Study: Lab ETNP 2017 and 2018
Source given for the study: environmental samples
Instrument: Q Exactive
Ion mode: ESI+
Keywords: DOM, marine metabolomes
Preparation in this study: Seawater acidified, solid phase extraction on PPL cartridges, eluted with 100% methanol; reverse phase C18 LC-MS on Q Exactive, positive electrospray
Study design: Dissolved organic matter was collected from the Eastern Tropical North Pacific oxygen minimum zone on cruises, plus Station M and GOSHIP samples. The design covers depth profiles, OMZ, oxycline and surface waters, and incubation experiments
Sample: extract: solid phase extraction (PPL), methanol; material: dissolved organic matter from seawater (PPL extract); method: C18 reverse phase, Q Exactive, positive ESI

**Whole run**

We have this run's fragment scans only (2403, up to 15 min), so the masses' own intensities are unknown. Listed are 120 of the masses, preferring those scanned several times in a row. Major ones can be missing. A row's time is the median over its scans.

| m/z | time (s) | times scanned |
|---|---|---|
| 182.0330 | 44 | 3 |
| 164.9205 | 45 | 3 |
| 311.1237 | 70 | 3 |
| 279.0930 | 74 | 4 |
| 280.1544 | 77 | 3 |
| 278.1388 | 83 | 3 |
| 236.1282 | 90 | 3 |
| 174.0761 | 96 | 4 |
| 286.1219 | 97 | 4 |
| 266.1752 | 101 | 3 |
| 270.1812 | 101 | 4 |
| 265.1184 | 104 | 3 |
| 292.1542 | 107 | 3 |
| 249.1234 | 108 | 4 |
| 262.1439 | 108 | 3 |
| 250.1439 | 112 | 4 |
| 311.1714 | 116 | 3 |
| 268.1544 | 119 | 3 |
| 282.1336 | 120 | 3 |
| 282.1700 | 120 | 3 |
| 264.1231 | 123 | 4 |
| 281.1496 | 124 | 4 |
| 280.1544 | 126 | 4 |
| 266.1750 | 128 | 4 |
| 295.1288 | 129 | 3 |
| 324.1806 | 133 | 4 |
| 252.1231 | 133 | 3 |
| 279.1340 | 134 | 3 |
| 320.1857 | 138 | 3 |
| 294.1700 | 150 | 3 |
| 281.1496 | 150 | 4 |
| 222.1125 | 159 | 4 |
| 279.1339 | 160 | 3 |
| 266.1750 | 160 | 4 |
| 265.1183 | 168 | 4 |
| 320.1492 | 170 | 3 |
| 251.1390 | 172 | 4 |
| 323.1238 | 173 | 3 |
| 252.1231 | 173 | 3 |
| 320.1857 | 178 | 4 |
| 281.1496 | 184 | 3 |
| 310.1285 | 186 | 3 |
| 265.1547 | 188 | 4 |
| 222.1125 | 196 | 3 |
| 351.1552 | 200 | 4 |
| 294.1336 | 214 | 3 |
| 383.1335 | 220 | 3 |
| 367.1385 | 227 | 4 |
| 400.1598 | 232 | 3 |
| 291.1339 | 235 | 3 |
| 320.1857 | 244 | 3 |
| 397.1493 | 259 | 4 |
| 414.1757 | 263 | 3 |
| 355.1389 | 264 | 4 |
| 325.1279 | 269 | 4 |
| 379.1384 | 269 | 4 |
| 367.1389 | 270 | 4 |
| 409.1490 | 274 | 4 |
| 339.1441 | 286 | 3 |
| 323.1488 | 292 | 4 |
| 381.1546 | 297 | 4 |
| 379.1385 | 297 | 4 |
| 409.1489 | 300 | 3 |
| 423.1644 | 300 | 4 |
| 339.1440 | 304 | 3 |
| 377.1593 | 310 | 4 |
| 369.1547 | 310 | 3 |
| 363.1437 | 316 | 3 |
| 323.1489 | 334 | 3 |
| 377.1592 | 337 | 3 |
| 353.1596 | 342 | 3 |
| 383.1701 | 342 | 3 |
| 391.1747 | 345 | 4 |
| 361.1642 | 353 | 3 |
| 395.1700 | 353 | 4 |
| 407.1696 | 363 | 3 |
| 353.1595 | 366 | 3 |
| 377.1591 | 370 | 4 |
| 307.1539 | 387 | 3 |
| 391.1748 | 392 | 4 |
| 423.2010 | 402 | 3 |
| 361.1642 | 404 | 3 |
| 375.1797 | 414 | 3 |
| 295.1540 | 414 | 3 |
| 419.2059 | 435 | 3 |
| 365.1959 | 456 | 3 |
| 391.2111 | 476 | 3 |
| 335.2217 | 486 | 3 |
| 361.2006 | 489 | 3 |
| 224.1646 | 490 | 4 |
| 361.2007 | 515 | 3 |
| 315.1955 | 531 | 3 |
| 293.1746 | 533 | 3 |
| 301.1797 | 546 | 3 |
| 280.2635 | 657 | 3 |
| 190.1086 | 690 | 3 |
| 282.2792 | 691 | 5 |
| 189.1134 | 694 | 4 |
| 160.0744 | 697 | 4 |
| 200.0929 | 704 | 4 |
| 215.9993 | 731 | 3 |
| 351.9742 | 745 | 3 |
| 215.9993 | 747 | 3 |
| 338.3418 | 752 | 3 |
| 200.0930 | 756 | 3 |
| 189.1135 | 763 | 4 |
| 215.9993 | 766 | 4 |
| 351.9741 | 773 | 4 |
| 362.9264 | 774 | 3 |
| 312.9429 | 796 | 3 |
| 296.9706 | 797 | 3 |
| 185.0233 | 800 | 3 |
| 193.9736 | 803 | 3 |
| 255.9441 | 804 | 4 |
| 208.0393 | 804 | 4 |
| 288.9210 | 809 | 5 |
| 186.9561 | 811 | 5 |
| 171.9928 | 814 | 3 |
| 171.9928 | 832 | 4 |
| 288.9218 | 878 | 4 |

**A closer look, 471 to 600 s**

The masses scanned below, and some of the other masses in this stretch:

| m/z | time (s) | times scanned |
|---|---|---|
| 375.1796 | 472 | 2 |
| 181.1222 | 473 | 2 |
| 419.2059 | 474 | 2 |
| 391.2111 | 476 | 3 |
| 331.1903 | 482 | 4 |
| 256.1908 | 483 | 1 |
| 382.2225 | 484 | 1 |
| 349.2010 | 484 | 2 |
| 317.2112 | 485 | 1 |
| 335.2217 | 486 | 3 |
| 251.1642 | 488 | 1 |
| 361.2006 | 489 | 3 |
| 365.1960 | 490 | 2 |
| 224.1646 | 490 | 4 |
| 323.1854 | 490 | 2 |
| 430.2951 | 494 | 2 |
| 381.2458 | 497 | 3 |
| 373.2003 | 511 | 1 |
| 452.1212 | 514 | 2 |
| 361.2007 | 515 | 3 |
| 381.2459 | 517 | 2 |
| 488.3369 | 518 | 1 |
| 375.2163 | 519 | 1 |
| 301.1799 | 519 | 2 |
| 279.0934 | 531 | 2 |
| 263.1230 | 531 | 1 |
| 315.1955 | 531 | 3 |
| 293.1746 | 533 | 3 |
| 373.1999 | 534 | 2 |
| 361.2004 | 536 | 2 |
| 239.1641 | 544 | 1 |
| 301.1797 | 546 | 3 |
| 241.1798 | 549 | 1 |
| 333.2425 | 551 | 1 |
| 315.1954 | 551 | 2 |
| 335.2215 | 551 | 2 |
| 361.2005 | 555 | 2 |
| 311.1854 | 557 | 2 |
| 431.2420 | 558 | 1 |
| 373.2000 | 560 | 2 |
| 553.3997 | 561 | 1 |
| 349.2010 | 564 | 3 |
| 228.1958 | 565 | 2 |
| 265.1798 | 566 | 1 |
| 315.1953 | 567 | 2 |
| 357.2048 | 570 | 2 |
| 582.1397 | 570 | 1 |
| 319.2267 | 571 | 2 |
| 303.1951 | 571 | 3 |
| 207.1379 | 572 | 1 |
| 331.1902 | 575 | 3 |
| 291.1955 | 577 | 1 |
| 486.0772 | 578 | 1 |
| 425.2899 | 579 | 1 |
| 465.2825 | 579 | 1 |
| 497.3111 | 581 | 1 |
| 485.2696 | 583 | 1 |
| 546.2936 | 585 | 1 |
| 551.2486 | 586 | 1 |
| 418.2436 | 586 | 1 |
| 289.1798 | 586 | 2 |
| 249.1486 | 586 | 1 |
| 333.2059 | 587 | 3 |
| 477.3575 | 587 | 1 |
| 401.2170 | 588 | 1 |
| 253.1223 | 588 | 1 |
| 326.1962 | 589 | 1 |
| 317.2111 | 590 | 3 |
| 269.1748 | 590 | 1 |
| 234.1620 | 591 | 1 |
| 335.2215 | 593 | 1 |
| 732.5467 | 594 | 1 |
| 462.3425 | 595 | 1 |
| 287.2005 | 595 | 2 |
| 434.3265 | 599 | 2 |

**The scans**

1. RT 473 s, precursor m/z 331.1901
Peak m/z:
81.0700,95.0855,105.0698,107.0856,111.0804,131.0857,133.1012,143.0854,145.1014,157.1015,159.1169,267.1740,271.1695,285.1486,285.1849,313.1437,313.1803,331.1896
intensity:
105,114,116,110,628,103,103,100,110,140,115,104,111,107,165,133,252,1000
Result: The ion is C20H27O4+.
Peaks: 331.1896 C20H27O4+ precursor; 313.1803 C20H25O3+ loss of H2O; 285.1849 C19H25O2+ loss of CH2O2; 285.1486 C18H21O3+ loss of C2H6O; 271.1695 C18H23O2+ loss of C2H4O2; 267.1740 C19H23O+ loss of CH2O2 + H2O; 159.1169 C12H15+ loss of C8H12O4; 157.1015 C12H13+ loss of C8H14O4; 143.0854 C11H11+ loss of C9H16O4; 131.0857 C10H11+; 111.0804 C7H11O+; 107.0856 C8H11+; 105.0698 C8H9+; 95.0855 C7H11+; 81.0700 C6H9+

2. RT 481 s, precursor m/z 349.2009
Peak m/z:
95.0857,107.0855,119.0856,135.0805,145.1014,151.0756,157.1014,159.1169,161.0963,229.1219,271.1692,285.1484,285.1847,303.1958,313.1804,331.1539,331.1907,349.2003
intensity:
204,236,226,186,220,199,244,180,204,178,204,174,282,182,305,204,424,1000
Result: The ion is C20H29O5+.
Peaks: 349.2003 C20H29O5+ precursor; 331.1907 C20H27O4+ loss of H2O; 313.1804 C20H25O3+ loss of 2 H2O; 303.1958 C19H27O3+ loss of CH2O2; 285.1847 C19H25O2+ loss of CH2O2 + H2O; 285.1484 C18H21O3+; 271.1692 C18H23O2+ loss of C2H6O3; 229.1219 C15H17O2+ loss of C5H12O3; 161.0963 C11H13O+ loss of C9H16O4; 159.1169 C12H15+ loss of C8H14O5; 157.1014 C12H13+ loss of C8H16O5; 151.0756 C9H11O2+ loss of C11H18O3; 135.0805 C9H11O+; 119.0856 C9H11+; 107.0855 C8H11+; 95.0857 C7H11+

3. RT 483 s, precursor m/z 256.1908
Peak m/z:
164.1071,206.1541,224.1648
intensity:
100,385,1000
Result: C14H26NO3+; most likely C14H25NO3 as [M+H]+. No structure assigned.
Peaks: 224.1648 C13H22NO2+ loss of CH4O; 206.1541 C13H20NO+

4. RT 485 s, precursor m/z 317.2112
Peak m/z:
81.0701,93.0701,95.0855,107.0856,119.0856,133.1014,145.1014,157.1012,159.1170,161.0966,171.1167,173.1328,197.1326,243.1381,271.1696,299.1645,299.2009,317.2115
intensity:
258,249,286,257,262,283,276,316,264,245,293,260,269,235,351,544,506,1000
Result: The ion is C20H29O3+.
Peaks: 317.2115 C20H29O3+ precursor; 299.2009 C20H27O2+ loss of H2O; 271.1696 C18H23O2+ loss of C2H6O; 243.1381 C16H19O2+ loss of C4H10O; 197.1326 C15H17+ loss of C5H12O3; 173.1328 C13H17+ loss of C7H12O3; 171.1167 C13H15+ loss of C7H14O3; 161.0966 C11H13O+ loss of C9H16O2; 159.1170 C12H15+ loss of C8H14O3; 157.1012 C12H13+ loss of C8H16O3; 119.0856 C9H11+ loss of C11H18O3; 107.0856 C8H11+; 95.0855 C7H11+; 93.0701 C7H9+; 81.0701 C6H9+

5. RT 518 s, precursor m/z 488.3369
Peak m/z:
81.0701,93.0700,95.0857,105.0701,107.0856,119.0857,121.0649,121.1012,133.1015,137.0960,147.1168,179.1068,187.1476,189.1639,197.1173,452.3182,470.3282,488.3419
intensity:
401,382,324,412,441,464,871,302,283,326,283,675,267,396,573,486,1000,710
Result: Low-mass fragments fit 147.1168 C11H15+, 137.0960 C9H13O+, 121.0649 C8H9O+, 119.0857 C9H11+, 107.0856 C8H11+, 105.0701 C8H9+, 95.0857 C7H11+, 93.0700 C7H9+, 81.0701 C6H9+.

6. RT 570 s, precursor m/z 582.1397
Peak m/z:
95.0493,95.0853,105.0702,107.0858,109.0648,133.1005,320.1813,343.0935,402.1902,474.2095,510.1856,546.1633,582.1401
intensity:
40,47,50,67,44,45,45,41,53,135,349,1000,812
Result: Neutral losses: HCl to 546.1633. Low-mass fragments fit 107.0858 C8H11+.

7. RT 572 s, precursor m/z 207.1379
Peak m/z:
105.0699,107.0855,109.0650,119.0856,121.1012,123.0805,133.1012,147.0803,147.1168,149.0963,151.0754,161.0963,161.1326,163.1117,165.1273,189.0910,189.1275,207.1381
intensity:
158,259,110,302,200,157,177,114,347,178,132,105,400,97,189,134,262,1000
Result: The ion is C13H19O2+.
Peaks: 207.1381 C13H19O2+ precursor; 189.1275 C13H17O+ loss of H2O; 165.1273 C11H17O+ loss of C2H2O; 163.1117 C11H15O+ loss of C2H4O; 161.1326 C12H17+ loss of CH2O2; 161.0963 C11H13O+ loss of C2H6O; 151.0754 C9H11O2+ loss of C4H8; 149.0963 C10H13O+ loss of C3H6O; 147.1168 C11H15+ loss of C2H4O2; 147.0803 C10H11O+ loss of C3H8O; 123.0805 C8H11O+ loss of C5H8O; 119.0856 C9H11+ loss of C4H8O2; 109.0650 C7H9O+ loss of C6H10O; 107.0855 C8H11+ loss of C5H8O2; 105.0699 C8H9+ loss of C5H10O2

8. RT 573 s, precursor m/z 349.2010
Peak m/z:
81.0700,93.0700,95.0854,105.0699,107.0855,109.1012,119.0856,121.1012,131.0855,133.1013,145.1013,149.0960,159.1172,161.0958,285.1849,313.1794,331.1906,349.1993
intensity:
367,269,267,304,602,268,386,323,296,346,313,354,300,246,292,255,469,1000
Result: Ion formula probably C20H29O5+.
Peaks: 349.1993 C20H29O5+ precursor; 331.1906 C20H27O4+ loss of H2O; 313.1794 C20H25O3+ loss of 2 H2O; 285.1849 C19H25O2+ loss of CH2O2 + H2O; 161.0958 C11H13O+ loss of C9H16O4; 159.1172 C12H15+ loss of C8H14O5; 149.0960 C10H13O+; 131.0855 C10H11+; 119.0856 C9H11+; 109.1012 C8H13+; 107.0855 C8H11+; 105.0699 C8H9+; 95.0854 C7H11+; 93.0700 C7H9+; 81.0700 C6H9+

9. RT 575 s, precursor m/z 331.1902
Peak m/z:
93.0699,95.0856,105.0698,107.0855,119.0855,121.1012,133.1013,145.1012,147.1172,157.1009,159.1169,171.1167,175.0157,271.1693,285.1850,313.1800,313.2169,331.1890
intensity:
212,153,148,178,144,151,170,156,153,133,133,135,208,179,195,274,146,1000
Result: The ion is C20H27O4+.
Peaks: 331.1890 C20H27O4+ precursor; 313.1800 C20H25O3+ loss of H2O; 285.1850 C19H25O2+ loss of CH2O2; 271.1693 C18H23O2+ loss of C2H4O2; 171.1167 C13H15+ loss of C7H12O4; 159.1169 C12H15+ loss of C8H12O4; 157.1009 C12H13+ loss of C8H14O4; 147.1172 C11H15+ loss of C9H12O4; 119.0855 C9H11+; 107.0855 C8H11+; 105.0698 C8H9+; 95.0856 C7H11+; 93.0699 C7H9+

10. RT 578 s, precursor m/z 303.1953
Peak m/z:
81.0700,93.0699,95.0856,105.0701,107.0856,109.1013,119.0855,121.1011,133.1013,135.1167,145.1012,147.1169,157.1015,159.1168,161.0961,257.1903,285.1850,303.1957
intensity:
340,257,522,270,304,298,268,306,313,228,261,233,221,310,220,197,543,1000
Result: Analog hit: 7-hydroxy-10-(hydroxymethyl)-4,8,11,15-tetramethylbicyclo[11.2.0]pentadeca-4,8,14-trien-6-one | CC1=CC(=O)C(O)C(C)=CC(CO)C(C)CC2C=C(C)C2CC1 | [M+H-H2O]+ | delta +1.9793 | +O -CH2. That gives C19H27O3+. The link is tentative.
Peaks: 303.1957 C19H27O3+ precursor; 285.1850 C19H25O2+ loss of H2O; 257.1903 C18H25O+ loss of CH2O2; 161.0961 C11H13O+ loss of C8H14O2; 159.1168 C12H15+ loss of C7H12O3; 157.1015 C12H13+ loss of C7H14O3; 147.1169 C11H15+ loss of C8H12O3; 135.1167 C10H15+ loss of C9H12O3; 119.0855 C9H11+ loss of C10H16O3; 109.1013 C8H13+ loss of C11H14O3; 107.0856 C8H11+ loss of C11H16O3; 105.0701 C8H9+ loss of C11H18O3; 95.0856 C7H11+; 93.0699 C7H9+; 81.0700 C6H9+

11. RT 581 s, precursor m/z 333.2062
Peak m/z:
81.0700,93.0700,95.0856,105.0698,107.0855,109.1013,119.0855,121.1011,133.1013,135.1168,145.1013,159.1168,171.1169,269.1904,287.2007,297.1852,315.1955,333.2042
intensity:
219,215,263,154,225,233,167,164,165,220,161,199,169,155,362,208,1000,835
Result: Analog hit: 12,15-dihydroxy-7-methyl-8-oxabicyclo[11.3.0]hexadeca-2,10-dien-9-one | CC1CCCC=CC2CC(O)CC2C(O)C=CC(=O)O1 | [M+H-H2O]+ | delta +70.0419 | +C4H6O. That gives C20H29O4+. The formula is firmer than the structure.
Peaks: 333.2042 C20H29O4+ precursor; 315.1955 C20H27O3+ loss of H2O; 297.1852 C20H25O2+ loss of 2 H2O; 287.2007 C19H27O2+ loss of CH2O2; 269.1904 C19H25O+ loss of CH2O2 + H2O; 171.1169 C13H15+ loss of C7H14O4; 159.1168 C12H15+ loss of C8H14O4; 135.1168 C10H15+ loss of C10H14O4; 119.0855 C9H11+; 109.1013 C8H13+; 107.0855 C8H11+; 105.0698 C8H9+; 95.0856 C7H11+; 93.0700 C7H9+; 81.0700 C6H9+

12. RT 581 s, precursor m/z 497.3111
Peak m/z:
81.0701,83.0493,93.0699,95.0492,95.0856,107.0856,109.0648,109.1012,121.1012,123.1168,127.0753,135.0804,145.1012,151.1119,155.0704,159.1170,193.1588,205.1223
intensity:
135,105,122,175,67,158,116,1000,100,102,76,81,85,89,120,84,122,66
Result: C27H45O8+; most likely C27H44O8 as [M+H]+. No structure assigned.
Peaks: 205.1223 C13H17O2+; 193.1588 C13H21O+; 159.1170 C12H15+; 155.0704 C8H11O3+; 151.1119 C10H15O+; 135.0804 C9H11O+; 127.0753 C7H11O2+; 123.1168 C9H15+; 109.1012 C8H13+; 109.0648 C7H9O+; 107.0856 C8H11+; 95.0856 C7H11+; 95.0492 C6H7O+; 93.0699 C7H9+; 83.0493 C5H7O+; 81.0701 C6H9+

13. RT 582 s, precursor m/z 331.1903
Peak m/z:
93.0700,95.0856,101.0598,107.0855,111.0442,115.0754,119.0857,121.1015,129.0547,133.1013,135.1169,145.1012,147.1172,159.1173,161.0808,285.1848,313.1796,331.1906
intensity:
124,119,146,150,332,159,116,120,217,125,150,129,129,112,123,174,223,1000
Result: The ion is C20H27O4+.
Peaks: 331.1906 C20H27O4+ precursor; 313.1796 C20H25O3+ loss of H2O; 285.1848 C19H25O2+ loss of CH2O2; 161.0808 C7H13O4+ loss of C13H14; 159.1173 C12H15+ loss of C8H12O4; 147.1172 C11H15+ loss of C9H12O4; 135.1169 C10H15+ loss of C10H12O4; 129.0547 C6H9O3+; 119.0857 C9H11+; 115.0754 C6H11O2+; 111.0442 C6H7O2+; 107.0855 C8H11+; 101.0598 C5H9O2+; 95.0856 C7H11+; 93.0700 C7H9+

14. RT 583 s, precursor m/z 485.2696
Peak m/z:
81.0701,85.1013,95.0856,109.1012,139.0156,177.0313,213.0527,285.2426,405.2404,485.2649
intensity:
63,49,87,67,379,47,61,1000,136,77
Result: Low-mass fragments fit 109.1012 C8H13+, 95.0856 C7H11+, 81.0701 C6H9+.

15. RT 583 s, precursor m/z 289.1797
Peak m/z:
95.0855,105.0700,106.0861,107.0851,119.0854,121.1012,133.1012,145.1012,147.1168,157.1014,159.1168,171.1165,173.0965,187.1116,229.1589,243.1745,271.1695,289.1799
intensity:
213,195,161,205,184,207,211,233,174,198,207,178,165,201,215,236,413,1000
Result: The ion is C18H25O3+.
Peaks: 289.1799 C18H25O3+ precursor; 271.1695 C18H23O2+ loss of H2O; 243.1745 C17H23O+ loss of CH2O2; 229.1589 C16H21O+ loss of C2H4O2; 187.1116 C13H15O+ loss of C5H10O2; 173.0965 C12H13O+ loss of C6H12O2; 171.1165 C13H15+ loss of C5H10O3; 159.1168 C12H15+ loss of C6H10O3; 157.1014 C12H13+ loss of C6H12O3; 147.1168 C11H15+ loss of C7H10O3; 119.0854 C9H11+ loss of C9H14O3; 107.0851 C8H11+ loss of C10H14O3; 105.0700 C8H9+ loss of C10H16O3; 95.0855 C7H11+ loss of C11H14O3

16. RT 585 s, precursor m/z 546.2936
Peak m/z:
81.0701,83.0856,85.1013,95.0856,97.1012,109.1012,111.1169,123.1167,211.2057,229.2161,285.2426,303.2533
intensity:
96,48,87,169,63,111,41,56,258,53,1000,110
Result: Tentatively the lipid SQMG 14:0 (C23H44O11S, [M+NH4]+).
Peaks: 303.2533 C17H35O4+; 285.2426 C17H33O3+; 229.2161 C14H29O2+; 211.2057 C14H27O+; 123.1167 C9H15+; 111.1169 C8H15+; 109.1012 C8H13+; 97.1012 C7H13+; 95.0856 C7H11+; 85.1013 C6H13+; 83.0856 C6H11+; 81.0701 C6H9+

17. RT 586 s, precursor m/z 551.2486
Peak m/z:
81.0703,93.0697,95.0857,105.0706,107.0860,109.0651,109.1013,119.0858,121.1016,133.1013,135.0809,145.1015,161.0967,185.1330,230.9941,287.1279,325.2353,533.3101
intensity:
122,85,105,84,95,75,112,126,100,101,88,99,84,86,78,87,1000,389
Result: Comes out with scan 16, and together they fit one molecule, C23H44O11S, as [M+NH4]+ there and [M+Na]+ here. Tentatively the lipid SQMG 14:0 (C23H44O11S, [M+Na]+). Another ion of the same compound would help confirm this.
Peaks: 325.2353 C17H34NaO4+; 230.9941 C6H8NaO6S+; 185.1330 C14H17+; 161.0967 C11H13O+; 135.0809 C9H11O+; 119.0858 C9H11+; 109.1013 C8H13+; 109.0651 C7H9O+; 107.0860 C8H11+; 105.0706 C8H9+; 95.0857 C7H11+; 93.0697 C7H9+; 81.0703 C6H9+

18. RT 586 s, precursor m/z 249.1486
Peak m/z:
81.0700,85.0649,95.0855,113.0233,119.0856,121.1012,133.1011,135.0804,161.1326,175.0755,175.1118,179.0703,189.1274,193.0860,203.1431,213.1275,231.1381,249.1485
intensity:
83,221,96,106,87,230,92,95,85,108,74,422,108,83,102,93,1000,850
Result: C15H21O3+; most likely C15H20O3 as [M+H]+. No structure assigned.
Peaks: 249.1485 C15H21O3+ precursor; 231.1381 C15H19O2+ loss of H2O; 213.1275 C15H17O+ loss of 2 H2O; 203.1431 C14H19O+ loss of CH2O2; 193.0860 C11H13O3+ loss of C4H8; 189.1274 C13H17O+ loss of C2H4O2; 179.0703 C10H11O3+ loss of C5H10; 175.1118 C12H15O+ loss of C3H6O2; 175.0755 C11H11O2+ loss of C4H10O; 161.1326 C12H17+ loss of C3H4O3; 135.0804 C9H11O+ loss of C6H10O2; 119.0856 C9H11+ loss of C6H10O3; 113.0233 C5H5O3+ loss of C10H16; 95.0855 C7H11+ loss of C8H10O3; 85.0649 C5H9O+ loss of C10H12O2; 81.0700 C6H9+ loss of C9H12O3

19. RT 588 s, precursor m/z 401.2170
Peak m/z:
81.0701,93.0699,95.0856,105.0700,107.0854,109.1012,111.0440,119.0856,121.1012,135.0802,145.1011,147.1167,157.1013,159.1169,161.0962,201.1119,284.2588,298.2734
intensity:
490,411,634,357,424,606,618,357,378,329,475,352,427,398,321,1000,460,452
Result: The ion is C20H33O8+. Class: Carboxylic acids and derivatives. This scan alone may not settle the call.
Peaks: 201.1119 C10H17O4+; 161.0962 C11H13O+; 159.1169 C12H15+; 157.1013 C12H13+; 147.1167 C11H15+; 135.0802 C9H11O+; 119.0856 C9H11+; 111.0440 C6H7O2+; 109.1012 C8H13+; 107.0854 C8H11+; 105.0700 C8H9+; 95.0856 C7H11+; 93.0699 C7H9+; 81.0701 C6H9+

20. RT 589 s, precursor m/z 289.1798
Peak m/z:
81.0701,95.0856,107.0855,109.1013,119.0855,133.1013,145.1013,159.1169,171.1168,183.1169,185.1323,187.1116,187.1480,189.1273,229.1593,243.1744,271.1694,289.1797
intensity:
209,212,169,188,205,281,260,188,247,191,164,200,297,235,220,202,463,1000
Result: The ion is C18H25O3+.
Peaks: 289.1797 C18H25O3+ precursor; 271.1694 C18H23O2+ loss of H2O; 243.1744 C17H23O+ loss of CH2O2; 229.1593 C16H21O+ loss of C2H4O2; 189.1273 C13H17O+ loss of C5H8O2; 187.1480 C14H19+ loss of C4H6O3; 187.1116 C13H15O+ loss of C5H10O2; 185.1323 C14H17+ loss of C4H8O3; 183.1169 C14H15+ loss of C4H10O3; 171.1168 C13H15+ loss of C5H10O3; 159.1169 C12H15+ loss of C6H10O3; 119.0855 C9H11+ loss of C9H14O3; 109.1013 C8H13+ loss of C10H12O3; 107.0855 C8H11+ loss of C10H14O3; 95.0856 C7H11+ loss of C11H14O3; 81.0701 C6H9+

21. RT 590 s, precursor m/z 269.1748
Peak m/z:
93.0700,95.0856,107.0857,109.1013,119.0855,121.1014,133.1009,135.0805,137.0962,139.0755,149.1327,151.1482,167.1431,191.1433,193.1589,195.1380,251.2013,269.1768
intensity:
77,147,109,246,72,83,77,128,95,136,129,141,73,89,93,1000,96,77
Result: C15H25O4+; most likely C15H24O4 as [M+H]+. No structure assigned.
Peaks: 269.1768 C15H25O4+ precursor; 195.1380 C12H19O2+ loss of C3H6O2; 193.1589 C13H21O+ loss of C2H4O3; 191.1433 C13H19O+ loss of C2H6O3; 167.1431 C11H19O+ loss of C4H6O3; 151.1482 C11H19+ loss of C4H6O4; 149.1327 C11H17+ loss of C4H8O4; 139.0755 C8H11O2+ loss of C7H14O2; 137.0962 C9H13O+ loss of C6H12O3; 135.0805 C9H11O+ loss of C6H14O3; 119.0855 C9H11+ loss of C6H14O4; 109.1013 C8H13+ loss of C7H12O4; 107.0857 C8H11+ loss of C7H14O4; 95.0856 C7H11+ loss of C8H14O4; 93.0700 C7H9+ loss of C8H16O4

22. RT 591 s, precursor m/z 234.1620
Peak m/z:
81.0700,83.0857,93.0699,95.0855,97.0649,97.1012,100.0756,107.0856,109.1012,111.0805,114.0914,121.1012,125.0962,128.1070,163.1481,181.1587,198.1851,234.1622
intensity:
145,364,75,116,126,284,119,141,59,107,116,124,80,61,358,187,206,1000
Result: [M+H]+ of C12H24ClNO; a weak lead is 12-chlorododecanamide, NC(=O)CCCCCCCCCCCCl or something close to it.
Peaks: 234.1622 C12H25ClNO+ precursor; 198.1851 C12H24NO+ loss of HCl; 128.1070 C7H14NO+ loss of C5H11Cl; 125.0962 C8H13O+; 114.0914 C6H12NO+ loss of C6H13Cl; 111.0805 C7H11O+; 109.1012 C8H13+; 107.0856 C8H11+; 100.0756 C5H10NO+ loss of C7H15Cl; 97.1012 C7H13+ loss of C5H12ClNO; 97.0649 C6H9O+; 95.0855 C7H11+; 93.0699 C7H9+; 83.0857 C6H11+ loss of C6H14ClNO; 81.0700 C6H9+

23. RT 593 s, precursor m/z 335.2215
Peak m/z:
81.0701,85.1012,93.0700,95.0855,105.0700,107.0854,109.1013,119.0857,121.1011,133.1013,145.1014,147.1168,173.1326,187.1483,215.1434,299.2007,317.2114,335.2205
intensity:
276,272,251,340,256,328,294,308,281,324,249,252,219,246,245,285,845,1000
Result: The ion is C20H31O4+.
Peaks: 335.2205 C20H31O4+ precursor; 317.2114 C20H29O3+ loss of H2O; 299.2007 C20H27O2+ loss of 2 H2O; 215.1434 C15H19O+ loss of C5H12O3; 187.1483 C14H19+ loss of C6H12O4; 173.1326 C13H17+ loss of C7H14O4; 147.1168 C11H15+ loss of C9H16O4; 119.0857 C9H11+; 109.1013 C8H13+; 107.0854 C8H11+; 105.0700 C8H9+; 95.0855 C7H11+; 93.0700 C7H9+; 85.1012 C6H13+; 81.0701 C6H9+

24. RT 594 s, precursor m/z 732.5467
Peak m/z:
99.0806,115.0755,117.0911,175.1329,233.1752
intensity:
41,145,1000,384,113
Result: Likely PPG (12), CC(O)COC(C)COC(C)COC(C)COC(C)COC(C)COC(C)COC(C)COC(C)COC(C)COC(C)COC(C)CO (C36H74O13, [M+NH4]+). Class: Organooxygen compounds.
Chance of each structure for C36H74O13 [M+NH4]+: PPG (12), CC(O)COC(C)COC(C)COC(C)COC(C)COC(C)COC(C)COC(C)COC(C)COC(C)COC(C)COC(C)CO 0.88; none of these 0.12
Peaks: 233.1752 C12H25O4+; 175.1329 C9H19O3+; 117.0911 C6H13O2+; 115.0755 C6H11O2+; 99.0806 C6H11O+

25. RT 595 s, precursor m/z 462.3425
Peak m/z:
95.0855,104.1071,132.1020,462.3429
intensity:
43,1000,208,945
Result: [M+H]+ of C24H47NO7; a weak lead is LDGCC 14:0, CCCCCCCCCCCCCC(=O)OCC(O)COC(OCC[N+](C)(C)C)C(=O)[O-] or something close to it.
Chance of each structure for C24H47NO7 [M+H]+: LDGCC 14:0, CCCCCCCCCCCCCC(=O)OCC(O)COC(OCC[N+](C)(C)C)C(=O)[O-] 0.44; none of these 0.56
Peaks: 462.3429 C24H48NO7+ precursor; 132.1020 C6H14NO2+; 104.1071 C5H14NO+; 95.0855 C7H11+

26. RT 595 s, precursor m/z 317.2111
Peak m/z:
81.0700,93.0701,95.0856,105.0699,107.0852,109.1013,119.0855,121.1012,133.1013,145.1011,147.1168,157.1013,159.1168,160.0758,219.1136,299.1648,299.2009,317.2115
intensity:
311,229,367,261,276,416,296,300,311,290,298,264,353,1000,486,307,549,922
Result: The ion is C20H29O3+.
Peaks: 317.2115 C20H29O3+ precursor; 299.2009 C20H27O2+ loss of H2O; 159.1168 C12H15+ loss of C8H14O3; 157.1013 C12H13+ loss of C8H16O3; 147.1168 C11H15+ loss of C9H14O3; 119.0855 C9H11+ loss of C11H18O3; 109.1013 C8H13+; 107.0852 C8H11+; 105.0699 C8H9+; 95.0856 C7H11+; 93.0701 C7H9+; 81.0700 C6H9+

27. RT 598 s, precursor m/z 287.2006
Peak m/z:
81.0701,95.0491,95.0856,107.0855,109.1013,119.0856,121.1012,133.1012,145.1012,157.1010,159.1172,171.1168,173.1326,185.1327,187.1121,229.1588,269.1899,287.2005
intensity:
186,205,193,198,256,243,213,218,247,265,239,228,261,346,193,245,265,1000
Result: The ion is C19H27O2+.
Peaks: 287.2005 C19H27O2+ precursor; 269.1899 C19H25O+ loss of H2O; 229.1588 C16H21O+ loss of C3H6O; 187.1121 C13H15O+ loss of C6H12O; 185.1327 C14H17+ loss of C5H10O2; 173.1326 C13H17+ loss of C6H10O2; 171.1168 C13H15+ loss of C6H12O2; 159.1172 C12H15+ loss of C7H12O2; 157.1010 C12H13+ loss of C7H14O2; 119.0856 C9H11+ loss of C10H16O2; 109.1013 C8H13+ loss of C11H14O2; 107.0855 C8H11+ loss of C11H16O2; 95.0856 C7H11+ loss of C12H16O2; 95.0491 C6H7O+ loss of C13H20O; 81.0701 C6H9+

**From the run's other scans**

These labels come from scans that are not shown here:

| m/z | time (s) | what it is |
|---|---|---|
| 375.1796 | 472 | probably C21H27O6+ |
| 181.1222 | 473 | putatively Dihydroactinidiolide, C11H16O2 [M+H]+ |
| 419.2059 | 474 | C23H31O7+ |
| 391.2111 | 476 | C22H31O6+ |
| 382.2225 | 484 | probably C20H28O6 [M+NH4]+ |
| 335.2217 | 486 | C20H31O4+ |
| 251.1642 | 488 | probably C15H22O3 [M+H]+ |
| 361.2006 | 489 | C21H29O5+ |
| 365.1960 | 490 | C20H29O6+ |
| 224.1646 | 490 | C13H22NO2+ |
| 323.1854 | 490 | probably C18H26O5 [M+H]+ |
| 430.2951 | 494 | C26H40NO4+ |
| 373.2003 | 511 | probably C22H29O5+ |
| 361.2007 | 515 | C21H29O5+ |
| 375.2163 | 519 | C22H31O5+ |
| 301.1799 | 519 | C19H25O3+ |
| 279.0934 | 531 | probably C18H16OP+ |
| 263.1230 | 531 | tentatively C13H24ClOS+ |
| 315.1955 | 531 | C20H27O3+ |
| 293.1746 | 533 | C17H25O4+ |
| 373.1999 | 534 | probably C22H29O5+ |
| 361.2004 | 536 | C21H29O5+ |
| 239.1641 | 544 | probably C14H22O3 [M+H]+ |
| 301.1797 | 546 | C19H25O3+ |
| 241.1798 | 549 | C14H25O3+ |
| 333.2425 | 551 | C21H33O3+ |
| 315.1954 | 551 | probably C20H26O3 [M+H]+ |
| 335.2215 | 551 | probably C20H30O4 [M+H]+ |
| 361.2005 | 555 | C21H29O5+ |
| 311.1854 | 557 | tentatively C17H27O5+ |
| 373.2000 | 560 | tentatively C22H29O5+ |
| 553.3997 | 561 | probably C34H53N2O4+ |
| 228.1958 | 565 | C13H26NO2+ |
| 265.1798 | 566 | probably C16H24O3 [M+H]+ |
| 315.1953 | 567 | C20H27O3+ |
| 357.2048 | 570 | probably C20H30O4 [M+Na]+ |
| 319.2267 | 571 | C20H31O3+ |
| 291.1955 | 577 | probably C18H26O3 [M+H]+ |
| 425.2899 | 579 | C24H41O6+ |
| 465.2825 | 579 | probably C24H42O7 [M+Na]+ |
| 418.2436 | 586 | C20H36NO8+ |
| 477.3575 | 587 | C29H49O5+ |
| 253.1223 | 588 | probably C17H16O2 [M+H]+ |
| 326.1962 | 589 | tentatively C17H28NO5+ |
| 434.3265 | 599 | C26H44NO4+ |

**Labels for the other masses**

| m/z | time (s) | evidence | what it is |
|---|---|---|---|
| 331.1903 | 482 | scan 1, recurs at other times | C20H27O4+ (perhaps background, or a peak's tail) |
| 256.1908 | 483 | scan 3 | probably C14H25NO3 [M+H]+ |
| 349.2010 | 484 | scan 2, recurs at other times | C20H29O5+ (perhaps background, or a peak's tail) |
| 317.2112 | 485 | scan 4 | C20H29O3+ |
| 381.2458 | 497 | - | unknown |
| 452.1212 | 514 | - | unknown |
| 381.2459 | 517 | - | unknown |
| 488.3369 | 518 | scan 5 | unknown |
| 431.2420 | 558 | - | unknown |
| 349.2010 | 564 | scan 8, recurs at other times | tentatively C20H29O5+ (perhaps background, or a peak's tail) |
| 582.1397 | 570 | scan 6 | unknown |
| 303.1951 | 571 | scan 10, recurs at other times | C19H27O3+ (perhaps background, or a peak's tail) |
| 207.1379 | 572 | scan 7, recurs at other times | C13H19O2+ (perhaps background, or a peak's tail) |
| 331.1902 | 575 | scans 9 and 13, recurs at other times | C20H27O4+ (perhaps background, or a peak's tail) |
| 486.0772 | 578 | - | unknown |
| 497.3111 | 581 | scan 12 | probably C27H44O8 [M+H]+ |
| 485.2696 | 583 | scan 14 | unknown |
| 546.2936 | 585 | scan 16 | tentatively SQMG 14:0, C23H44O11S [M+NH4]+ |
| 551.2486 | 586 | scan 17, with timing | probably [M+Na]+ of the molecule that gives 546.2936 (tentatively SQMG 14:0) |
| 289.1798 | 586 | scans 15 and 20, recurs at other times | C18H25O3+ (perhaps background, or a peak's tail) |
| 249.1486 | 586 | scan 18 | probably C15H20O3 [M+H]+ |
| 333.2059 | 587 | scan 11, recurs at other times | C20H29O4+ (perhaps background, or a peak's tail) |
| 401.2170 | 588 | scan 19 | probably C20H33O8+ |
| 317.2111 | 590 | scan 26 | C20H29O3+ |
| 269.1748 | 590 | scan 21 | probably C15H24O4 [M+H]+ |
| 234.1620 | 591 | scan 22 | tentatively 12-chlorododecanamide or an isomer, C12H24ClNO [M+H]+ |
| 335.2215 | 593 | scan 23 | C20H31O4+ |
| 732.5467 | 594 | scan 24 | likely PPG (12), C36H74O13 [M+NH4]+, usually a lab contaminant |
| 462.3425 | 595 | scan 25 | tentatively LDGCC 14:0 or an isomer, C24H47NO7 [M+H]+ |
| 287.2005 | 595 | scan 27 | C19H27O2+ |

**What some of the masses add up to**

- At 585 s, 2 masses probably come from one molecule, tentatively SQMG 14:0 (C23H44O11S): 546.2936 [M+NH4]+ and 551.2486 [M+Na]+.